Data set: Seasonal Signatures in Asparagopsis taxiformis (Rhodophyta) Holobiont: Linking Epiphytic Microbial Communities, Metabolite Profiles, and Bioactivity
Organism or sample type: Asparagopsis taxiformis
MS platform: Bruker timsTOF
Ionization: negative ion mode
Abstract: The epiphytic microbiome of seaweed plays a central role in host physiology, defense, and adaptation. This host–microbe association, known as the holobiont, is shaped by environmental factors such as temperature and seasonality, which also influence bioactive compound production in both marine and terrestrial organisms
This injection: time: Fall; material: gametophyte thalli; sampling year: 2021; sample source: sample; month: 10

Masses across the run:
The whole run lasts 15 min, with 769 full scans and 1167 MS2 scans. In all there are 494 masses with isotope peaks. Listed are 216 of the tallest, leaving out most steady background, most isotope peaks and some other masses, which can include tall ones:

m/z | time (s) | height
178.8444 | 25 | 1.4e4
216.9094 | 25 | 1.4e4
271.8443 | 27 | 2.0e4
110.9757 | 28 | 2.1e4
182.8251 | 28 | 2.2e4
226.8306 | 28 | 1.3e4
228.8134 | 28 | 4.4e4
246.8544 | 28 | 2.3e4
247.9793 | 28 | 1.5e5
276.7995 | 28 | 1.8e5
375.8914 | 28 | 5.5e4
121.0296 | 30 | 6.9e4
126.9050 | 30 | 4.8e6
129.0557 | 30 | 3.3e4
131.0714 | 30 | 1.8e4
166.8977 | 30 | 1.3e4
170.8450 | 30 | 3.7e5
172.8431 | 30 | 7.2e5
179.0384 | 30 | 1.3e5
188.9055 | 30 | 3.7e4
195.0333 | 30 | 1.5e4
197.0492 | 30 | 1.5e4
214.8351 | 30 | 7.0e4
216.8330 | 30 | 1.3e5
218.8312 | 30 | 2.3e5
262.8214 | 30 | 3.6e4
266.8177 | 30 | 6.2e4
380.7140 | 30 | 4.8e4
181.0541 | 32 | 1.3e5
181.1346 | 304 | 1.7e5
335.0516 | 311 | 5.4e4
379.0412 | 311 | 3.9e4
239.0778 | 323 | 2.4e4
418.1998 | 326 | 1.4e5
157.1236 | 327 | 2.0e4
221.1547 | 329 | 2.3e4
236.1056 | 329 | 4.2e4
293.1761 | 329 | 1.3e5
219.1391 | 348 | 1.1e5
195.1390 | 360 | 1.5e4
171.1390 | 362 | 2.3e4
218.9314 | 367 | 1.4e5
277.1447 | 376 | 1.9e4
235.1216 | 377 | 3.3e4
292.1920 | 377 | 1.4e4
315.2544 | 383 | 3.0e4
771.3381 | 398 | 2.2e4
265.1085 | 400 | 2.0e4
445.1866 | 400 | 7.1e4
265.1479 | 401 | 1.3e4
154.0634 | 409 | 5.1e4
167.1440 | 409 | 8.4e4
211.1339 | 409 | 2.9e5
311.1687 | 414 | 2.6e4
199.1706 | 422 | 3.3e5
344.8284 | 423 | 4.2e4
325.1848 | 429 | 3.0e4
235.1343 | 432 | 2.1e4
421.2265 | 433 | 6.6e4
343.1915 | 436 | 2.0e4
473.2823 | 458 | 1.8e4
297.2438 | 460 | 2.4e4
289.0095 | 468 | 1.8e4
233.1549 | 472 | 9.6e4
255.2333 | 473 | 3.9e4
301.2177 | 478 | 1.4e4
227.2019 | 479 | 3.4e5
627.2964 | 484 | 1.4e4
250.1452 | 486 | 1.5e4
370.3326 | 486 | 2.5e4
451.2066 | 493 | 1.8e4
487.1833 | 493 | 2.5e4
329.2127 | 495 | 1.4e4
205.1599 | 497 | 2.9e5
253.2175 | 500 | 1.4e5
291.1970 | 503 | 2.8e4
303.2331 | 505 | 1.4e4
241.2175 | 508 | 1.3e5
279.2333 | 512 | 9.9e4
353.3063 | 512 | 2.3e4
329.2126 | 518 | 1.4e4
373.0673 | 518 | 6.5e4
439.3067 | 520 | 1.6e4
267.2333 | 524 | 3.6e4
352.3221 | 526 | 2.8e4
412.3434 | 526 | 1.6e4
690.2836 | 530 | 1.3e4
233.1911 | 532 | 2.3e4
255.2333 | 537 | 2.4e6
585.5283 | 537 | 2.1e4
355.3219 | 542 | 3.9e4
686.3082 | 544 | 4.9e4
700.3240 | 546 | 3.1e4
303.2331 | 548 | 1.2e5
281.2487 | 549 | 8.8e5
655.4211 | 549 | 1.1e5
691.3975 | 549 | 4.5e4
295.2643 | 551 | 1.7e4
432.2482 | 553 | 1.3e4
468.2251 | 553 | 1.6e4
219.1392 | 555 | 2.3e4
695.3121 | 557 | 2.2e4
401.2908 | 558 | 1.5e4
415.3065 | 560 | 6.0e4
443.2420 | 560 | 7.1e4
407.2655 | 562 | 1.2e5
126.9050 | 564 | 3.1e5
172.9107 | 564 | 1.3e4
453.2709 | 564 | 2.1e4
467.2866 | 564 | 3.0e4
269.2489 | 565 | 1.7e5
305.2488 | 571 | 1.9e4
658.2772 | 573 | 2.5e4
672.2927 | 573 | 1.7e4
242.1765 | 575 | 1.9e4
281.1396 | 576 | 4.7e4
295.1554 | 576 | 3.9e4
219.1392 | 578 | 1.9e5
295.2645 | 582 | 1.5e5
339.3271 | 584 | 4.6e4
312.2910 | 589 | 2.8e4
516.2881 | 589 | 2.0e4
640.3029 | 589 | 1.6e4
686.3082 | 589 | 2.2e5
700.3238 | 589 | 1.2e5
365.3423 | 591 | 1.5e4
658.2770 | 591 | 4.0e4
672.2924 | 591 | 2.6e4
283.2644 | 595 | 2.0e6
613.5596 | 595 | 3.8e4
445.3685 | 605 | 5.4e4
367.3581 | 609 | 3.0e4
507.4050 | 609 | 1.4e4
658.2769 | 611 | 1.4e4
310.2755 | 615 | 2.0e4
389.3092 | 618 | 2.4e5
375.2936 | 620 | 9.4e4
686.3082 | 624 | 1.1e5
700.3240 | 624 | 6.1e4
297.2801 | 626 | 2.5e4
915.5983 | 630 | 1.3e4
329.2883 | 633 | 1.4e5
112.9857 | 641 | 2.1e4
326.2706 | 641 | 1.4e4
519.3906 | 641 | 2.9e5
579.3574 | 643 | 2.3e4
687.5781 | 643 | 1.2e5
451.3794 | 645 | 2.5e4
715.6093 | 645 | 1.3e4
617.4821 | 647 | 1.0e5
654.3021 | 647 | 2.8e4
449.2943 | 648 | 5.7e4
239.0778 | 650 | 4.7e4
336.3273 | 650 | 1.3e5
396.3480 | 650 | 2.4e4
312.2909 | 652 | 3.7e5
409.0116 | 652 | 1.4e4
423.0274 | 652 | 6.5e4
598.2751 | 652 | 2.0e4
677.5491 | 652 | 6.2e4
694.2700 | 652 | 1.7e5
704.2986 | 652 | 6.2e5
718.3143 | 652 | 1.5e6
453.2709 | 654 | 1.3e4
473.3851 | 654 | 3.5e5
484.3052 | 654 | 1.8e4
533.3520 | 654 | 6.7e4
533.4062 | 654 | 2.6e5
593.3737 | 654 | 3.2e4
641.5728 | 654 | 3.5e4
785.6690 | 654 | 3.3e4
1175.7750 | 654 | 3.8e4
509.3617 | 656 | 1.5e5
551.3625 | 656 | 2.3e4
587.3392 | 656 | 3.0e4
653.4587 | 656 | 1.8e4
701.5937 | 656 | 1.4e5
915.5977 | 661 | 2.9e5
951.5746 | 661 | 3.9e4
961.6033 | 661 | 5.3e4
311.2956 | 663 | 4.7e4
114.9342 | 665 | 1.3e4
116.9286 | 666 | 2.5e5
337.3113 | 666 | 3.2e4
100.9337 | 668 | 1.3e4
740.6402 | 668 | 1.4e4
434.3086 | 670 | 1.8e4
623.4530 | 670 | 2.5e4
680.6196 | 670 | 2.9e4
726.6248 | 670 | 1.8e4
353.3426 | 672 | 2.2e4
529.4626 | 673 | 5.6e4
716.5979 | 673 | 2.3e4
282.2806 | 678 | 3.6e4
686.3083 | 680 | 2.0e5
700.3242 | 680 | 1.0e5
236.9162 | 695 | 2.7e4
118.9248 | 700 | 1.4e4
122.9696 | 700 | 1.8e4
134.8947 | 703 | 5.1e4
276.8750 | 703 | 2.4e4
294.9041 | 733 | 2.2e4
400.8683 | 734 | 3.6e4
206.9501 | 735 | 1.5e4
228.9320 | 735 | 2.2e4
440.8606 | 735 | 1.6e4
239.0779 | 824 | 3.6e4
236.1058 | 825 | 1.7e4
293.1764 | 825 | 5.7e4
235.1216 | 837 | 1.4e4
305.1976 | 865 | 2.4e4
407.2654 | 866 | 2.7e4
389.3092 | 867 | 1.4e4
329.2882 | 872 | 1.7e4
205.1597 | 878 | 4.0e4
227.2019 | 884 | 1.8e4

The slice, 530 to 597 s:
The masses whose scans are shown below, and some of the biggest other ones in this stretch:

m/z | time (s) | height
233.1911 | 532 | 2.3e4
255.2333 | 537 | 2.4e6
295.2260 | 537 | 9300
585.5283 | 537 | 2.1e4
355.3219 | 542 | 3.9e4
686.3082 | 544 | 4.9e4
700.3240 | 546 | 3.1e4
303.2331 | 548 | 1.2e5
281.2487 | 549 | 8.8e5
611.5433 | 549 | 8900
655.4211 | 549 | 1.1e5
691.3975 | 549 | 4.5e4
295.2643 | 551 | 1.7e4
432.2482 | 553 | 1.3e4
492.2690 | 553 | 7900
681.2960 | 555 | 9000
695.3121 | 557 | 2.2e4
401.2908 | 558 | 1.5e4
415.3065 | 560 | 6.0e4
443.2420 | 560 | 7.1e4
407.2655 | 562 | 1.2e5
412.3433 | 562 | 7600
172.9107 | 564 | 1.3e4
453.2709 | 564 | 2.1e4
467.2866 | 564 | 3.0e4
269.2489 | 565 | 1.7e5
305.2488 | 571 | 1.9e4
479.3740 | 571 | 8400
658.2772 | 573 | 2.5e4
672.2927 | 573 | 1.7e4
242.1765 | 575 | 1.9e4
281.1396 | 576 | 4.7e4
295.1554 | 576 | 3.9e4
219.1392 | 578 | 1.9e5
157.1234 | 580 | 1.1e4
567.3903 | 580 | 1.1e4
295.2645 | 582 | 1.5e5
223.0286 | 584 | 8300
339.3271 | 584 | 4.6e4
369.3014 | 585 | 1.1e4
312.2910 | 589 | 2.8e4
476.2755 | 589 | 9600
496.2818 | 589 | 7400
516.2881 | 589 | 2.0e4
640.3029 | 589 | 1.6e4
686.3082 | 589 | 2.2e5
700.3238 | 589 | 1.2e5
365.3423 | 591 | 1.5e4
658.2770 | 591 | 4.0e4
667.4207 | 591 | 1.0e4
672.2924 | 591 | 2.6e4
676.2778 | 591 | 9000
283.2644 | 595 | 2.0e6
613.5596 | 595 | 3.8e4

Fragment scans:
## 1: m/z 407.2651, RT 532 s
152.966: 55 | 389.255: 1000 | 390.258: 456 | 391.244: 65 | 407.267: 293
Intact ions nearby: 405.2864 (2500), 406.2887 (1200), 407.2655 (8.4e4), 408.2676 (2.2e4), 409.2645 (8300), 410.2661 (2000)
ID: Precursor loses H2O to 389.255. Best ion formula, uncertain: C20H39O8-. This scan alone may not settle the call. Confidence 0.79.

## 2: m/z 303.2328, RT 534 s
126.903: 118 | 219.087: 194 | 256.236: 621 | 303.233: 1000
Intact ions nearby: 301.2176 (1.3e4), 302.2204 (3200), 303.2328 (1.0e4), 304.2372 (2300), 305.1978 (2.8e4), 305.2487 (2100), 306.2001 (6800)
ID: Best ion formula, uncertain: C20H31O2-.

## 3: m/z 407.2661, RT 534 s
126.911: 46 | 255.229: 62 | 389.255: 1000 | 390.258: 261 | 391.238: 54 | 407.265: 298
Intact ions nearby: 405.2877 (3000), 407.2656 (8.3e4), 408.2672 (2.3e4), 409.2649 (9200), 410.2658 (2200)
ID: Precursor loses H2O to 389.255. Best ion formula, uncertain: C20H39O8-. This scan alone may not settle the call. Confidence 0.79.

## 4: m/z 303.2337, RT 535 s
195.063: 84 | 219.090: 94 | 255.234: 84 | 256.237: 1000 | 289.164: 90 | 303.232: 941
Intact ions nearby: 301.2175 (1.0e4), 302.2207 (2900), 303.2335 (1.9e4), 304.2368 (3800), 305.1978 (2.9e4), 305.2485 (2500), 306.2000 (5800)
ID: Best ion formula, uncertain: C20H31O2-. This scan alone may not settle the call.

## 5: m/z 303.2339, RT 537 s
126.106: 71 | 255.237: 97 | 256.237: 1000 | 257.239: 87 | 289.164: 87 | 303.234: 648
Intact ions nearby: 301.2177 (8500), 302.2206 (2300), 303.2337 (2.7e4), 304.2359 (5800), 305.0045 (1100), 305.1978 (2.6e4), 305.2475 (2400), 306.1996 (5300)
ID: Best ion formula, uncertain: C20H31O2-. This scan alone may not settle the call. Some main peaks are unassigned, so the spectrum may be mixed.

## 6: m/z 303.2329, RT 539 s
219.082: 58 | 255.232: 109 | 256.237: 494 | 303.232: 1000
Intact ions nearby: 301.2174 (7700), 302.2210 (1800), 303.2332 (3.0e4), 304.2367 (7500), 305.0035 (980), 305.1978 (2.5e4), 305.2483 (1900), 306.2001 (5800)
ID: Best ion formula, uncertain: C20H31O2-. This scan alone may not settle the call.

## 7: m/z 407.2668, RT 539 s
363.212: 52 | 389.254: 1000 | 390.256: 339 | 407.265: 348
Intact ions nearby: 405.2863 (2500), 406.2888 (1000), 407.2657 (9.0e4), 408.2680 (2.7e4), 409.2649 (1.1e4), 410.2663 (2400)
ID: Ion formula C20H39O8-; adduct and structure open. This scan alone may not settle the call. Confidence 0.91.

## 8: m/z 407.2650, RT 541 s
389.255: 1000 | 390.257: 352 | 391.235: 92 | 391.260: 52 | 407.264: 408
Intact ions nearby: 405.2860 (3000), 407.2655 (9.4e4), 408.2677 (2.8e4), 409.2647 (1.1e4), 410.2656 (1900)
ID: Precursor loses H2O to 389.255. Ion formula C20H39O8-; adduct and structure open. This scan alone may not settle the call. Confidence 0.91.

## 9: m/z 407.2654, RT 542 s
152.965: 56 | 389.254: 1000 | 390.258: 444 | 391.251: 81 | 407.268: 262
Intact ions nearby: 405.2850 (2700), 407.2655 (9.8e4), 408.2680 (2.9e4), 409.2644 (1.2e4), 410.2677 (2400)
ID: Precursor loses H2O to 389.254. Ion formula C20H39O8-; adduct and structure open. This scan alone may not settle the call. Confidence 0.91.

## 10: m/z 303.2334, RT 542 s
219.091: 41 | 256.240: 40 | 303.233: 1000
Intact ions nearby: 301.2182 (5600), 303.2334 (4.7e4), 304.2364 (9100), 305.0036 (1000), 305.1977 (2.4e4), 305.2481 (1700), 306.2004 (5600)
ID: Best ion formula, uncertain: C20H31O2-.

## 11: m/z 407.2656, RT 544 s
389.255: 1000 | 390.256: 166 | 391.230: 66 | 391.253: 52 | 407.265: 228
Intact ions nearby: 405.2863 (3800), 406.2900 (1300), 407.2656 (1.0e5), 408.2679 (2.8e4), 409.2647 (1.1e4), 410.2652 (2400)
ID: Precursor loses H2O to 389.255. Ion formula C20H39O8-; adduct and structure open. This scan alone may not settle the call. Confidence 0.91.

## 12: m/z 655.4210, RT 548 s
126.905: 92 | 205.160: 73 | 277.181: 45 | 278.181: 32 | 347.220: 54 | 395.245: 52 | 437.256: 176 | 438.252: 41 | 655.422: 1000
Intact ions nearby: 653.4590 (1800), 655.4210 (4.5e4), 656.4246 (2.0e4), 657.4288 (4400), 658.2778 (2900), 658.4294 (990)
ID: Assigned product ions: 437.256 C24H37O7-, 395.245 C22H35O6-, 277.181 C17H25O3-, 205.160 C14H21O-. Likely formula C39H60O8 ([M-H]-, ion C39H59O8-). Confidence 0.80. Likely class: Benzene and substituted derivatives.
Chance of each structure for C39H60O8 [M-H]-:
  CC(C)(C)c1cc(CCC(=O)OCC(CO)(CO)COC(=O)CCc2cc(C(C)(C)C)c(O)c(C(C)(C)C)c2)cc(C(C)(C)C)c1O 0.46
  CC(COCOC(=O)CCc1cc(C(C)(C)C)c(O)c(C(C)(C)C)c1)OCOC(=O)CCc1cc(C(C)(C)C)c(O)c(C(C)(C)C)c1 0.05
  CC(C)(C)c1cc(CCC(=O)OCC(C)(COC(=O)CCc2cc(C(C)(C)C)c(O)c(C(C)(C)C)c2)C(O)O)cc(C(C)(C)C)c1O 0.05
  CC(C)(C)c1cc(CCC(=O)OCOCCCOCOC(=O)CCc2cc(C(C)(C)C)c(O)c(C(C)(C)C)c2)cc(C(C)(C)C)c1O 0.04
  something else 0.40

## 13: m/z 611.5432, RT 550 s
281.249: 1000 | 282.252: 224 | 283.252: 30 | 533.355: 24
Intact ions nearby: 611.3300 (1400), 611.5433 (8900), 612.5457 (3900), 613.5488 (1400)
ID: Tentative formulas, best first: C41H71O3-, score 0.10.

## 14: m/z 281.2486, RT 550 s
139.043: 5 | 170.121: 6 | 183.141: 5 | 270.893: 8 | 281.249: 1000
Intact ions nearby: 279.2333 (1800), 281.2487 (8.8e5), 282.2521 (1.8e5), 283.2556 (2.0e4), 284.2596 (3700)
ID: Likely formula C18H34O2 ([M-H]-, ion C18H33O2-).

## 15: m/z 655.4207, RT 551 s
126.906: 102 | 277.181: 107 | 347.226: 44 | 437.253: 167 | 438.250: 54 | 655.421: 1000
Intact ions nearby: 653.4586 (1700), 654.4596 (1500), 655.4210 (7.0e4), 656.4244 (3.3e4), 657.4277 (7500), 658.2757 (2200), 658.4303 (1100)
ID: Fragment formulas: 437.253 C24H37O7-, 277.181 C17H25O3-. Likely formula C39H60O8 ([M-H]-, ion C39H59O8-). Confidence 0.81. Likely class: Benzene and substituted derivatives.
Chance of each structure for C39H60O8 [M-H]-:
  CC(C)(C)c1cc(CCC(=O)OCC(CO)(CO)COC(=O)CCc2cc(C(C)(C)C)c(O)c(C(C)(C)C)c2)cc(C(C)(C)C)c1O 0.46
  CC(COCOC(=O)CCc1cc(C(C)(C)C)c(O)c(C(C)(C)C)c1)OCOC(=O)CCc1cc(C(C)(C)C)c(O)c(C(C)(C)C)c1 0.05
  CC(C)(C)c1cc(CCC(=O)OCC(C)(COC(=O)CCc2cc(C(C)(C)C)c(O)c(C(C)(C)C)c2)C(O)O)cc(C(C)(C)C)c1O 0.05
  CC(C)(C)c1cc(CCC(=O)OCOCCCOCOC(=O)CCc2cc(C(C)(C)C)c(O)c(C(C)(C)C)c2)cc(C(C)(C)C)c1O 0.04
  something else 0.40

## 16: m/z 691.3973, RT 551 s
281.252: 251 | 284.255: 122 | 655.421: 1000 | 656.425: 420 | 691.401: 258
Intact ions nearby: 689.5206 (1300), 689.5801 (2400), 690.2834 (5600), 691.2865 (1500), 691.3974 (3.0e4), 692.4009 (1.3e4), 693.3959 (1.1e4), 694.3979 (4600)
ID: Elutes with scan 12, and together they fit one molecule, C39H60O8, as [M-H]- there and [M+Cl]- here. Precursor loses HCl to 655.421. Tentatively CC(C)(C)c1cc(CCC(=O)OCC(CO)(CO)COC(=O)CCc2cc(C(C)(C)C)c(O)c(C(C)(C)C)c2)cc(C(C)(C)C)c1O (C39H60O8, [M+Cl]-). This ion alone may not settle the call. Confidence 0.65.

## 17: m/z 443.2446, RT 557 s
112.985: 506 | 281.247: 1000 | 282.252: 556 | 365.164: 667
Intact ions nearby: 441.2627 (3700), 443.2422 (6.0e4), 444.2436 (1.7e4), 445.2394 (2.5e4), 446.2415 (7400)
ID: This mass peaks at the same time as that of scan 1, and together they fit one molecule, C20H40O8, as [M-H]- there and [M+Cl]- here. Without that clue: Ion formula C26H35O6-; adduct and structure open. This scan alone may not settle the call. Some main peaks are unassigned, so the spectrum may be mixed.

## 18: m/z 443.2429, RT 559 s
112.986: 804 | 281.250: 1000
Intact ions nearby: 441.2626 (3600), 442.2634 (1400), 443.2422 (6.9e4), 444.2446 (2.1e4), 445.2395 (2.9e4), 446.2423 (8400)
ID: This mass peaks at the same time as that of scan 1, and the two masses fit one molecule, C20H40O8, as [M-H]- there and [M+Cl]- here. Without that clue: Ion formula C26H35O6-; adduct and structure open. This scan alone may not settle the call.

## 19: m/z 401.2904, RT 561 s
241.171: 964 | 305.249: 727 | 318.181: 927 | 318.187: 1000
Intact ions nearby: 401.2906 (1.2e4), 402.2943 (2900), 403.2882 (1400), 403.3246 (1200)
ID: Best ion formula, uncertain: C22H41O6-. Some main peaks are unassigned, so the spectrum may be mixed.

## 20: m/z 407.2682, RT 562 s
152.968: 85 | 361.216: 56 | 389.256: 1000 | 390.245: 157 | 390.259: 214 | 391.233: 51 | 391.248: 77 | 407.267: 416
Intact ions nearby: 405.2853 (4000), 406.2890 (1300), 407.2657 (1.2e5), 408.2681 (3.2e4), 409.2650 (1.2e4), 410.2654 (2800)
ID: Tentative formulas, best first: C21H35N4O4-, score 0.34.

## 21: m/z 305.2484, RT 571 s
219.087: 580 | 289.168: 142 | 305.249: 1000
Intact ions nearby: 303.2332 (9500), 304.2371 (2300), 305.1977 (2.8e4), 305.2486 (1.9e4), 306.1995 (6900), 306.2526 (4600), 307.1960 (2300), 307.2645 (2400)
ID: Best ion formula, uncertain: C20H33O2-. This scan alone may not settle the call. The spectrum may be mixed.

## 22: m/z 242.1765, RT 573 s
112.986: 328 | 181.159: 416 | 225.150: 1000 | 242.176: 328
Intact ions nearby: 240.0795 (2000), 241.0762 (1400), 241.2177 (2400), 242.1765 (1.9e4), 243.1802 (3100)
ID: Likely formula C13H25NO3 ([M-H]-, ion C13H24NO3-). Confidence 0.97. Likely class: Fatty Acyls.
Chance of each structure for C13H25NO3 [M-H]-:
  13-amino-13-oxotridecanoic acid, NC(=O)CCCCCCCCCCCC(=O)O (in silico) 0.18
  something else 0.82

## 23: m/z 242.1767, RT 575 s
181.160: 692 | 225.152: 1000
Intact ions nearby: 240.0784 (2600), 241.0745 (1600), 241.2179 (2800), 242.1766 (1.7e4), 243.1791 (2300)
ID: Best ion formula, uncertain: C13H24NO3-.

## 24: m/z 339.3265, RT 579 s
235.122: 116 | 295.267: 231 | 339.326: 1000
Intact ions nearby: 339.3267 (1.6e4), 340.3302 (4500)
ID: Ion formula C22H43O2-; adduct and structure open. This scan alone may not settle the call.

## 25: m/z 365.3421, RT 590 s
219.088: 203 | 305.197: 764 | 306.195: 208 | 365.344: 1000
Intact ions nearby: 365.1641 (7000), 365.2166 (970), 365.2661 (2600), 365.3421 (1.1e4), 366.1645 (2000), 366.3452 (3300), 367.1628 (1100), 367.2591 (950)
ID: Ion formula C24H45O2-; adduct and structure open. This scan alone may not settle the call. Some main peaks are unassigned, so the spectrum may be mixed.

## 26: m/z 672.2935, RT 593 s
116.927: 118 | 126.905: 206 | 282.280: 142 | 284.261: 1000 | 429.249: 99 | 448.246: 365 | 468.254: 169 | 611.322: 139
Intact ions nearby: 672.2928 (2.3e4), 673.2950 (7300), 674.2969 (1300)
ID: Tentative formulas, best first: C35H47NO10P-, score 0.21.

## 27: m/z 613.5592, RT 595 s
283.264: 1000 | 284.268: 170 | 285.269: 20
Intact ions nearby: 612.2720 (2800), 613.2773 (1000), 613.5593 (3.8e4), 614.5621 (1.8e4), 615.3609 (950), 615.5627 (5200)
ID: Tentative formulas, best first: C41H73O3-, score 0.26.

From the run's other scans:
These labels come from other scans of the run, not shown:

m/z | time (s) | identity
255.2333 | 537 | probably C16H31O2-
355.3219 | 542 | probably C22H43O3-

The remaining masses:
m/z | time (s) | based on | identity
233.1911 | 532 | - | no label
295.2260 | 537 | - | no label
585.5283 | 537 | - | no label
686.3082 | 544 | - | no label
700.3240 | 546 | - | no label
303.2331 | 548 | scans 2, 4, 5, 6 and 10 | tentatively C20H31O2-
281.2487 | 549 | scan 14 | probably C18H34O2 [M-H]-
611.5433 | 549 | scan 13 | no label
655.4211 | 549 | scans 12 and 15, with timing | probably [M-H]- of the molecule that gives 691.3975 (C39H60O8), usually a lab contaminant
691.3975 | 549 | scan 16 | tentatively CC(C)(C)c1cc(CCC(=O)OCC(CO)(CO)COC(=O)CCc2cc(C(C)(C)C)c(O)c(C(C)(C)C)c2)cc(C(C)(C)C)c1O, C39H60O8 [M+Cl]-, usually a lab contaminant
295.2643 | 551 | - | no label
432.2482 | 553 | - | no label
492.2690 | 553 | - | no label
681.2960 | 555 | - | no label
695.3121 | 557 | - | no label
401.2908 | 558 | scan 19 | tentatively C22H41O6- (the spectrum may be mixed)
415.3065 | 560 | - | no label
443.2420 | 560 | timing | probably [M+Cl]- of the molecule that gives 407.2655 (tentatively C20H40O8)
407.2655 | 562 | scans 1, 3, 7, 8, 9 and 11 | tentatively C20H39O8-, which with 453.2709 and 443.2420 fits [M-H]- of C20H40O8
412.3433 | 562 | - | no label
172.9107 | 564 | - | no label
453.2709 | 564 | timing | probably [M+HCOO]- of the molecule that gives 407.2655 (tentatively C20H40O8)
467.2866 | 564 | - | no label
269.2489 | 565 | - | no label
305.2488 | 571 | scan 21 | tentatively C20H33O2- (the spectrum may be mixed)
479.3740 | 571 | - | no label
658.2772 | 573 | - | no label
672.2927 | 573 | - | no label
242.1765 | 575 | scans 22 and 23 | probably C13H25NO3 [M-H]-
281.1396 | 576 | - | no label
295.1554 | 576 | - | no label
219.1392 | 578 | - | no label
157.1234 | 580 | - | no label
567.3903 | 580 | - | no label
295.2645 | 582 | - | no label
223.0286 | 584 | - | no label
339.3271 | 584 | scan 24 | probably C22H43O2-
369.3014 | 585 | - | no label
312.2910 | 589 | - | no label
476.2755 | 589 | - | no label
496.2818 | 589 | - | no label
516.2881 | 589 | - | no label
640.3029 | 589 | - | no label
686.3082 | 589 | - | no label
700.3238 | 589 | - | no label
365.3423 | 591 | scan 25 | probably C24H45O2- (the spectrum may be mixed)
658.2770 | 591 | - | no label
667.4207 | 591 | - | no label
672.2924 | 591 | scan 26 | no label
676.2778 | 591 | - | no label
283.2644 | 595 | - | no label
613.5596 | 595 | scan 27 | no label

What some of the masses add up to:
- At 549 s, 2 masses probably come from one molecule, tentatively CC(C)(C)c1cc(CCC(=O)OCC(CO)(CO)COC(=O)CCc2cc(C(C)(C)C)c(O)c(C(C)(C)C)c2)cc(C(C)(C)C)c1O (C39H60O8), usually a lab contaminant: 691.3975 [M+Cl]- and 655.4211 [M-H]-.
- At 562 s, 3 masses probably come from one molecule, C20H40O8: 407.2655 [M-H]-, 453.2709 [M+HCOO]- and 443.2420 [M+Cl]-.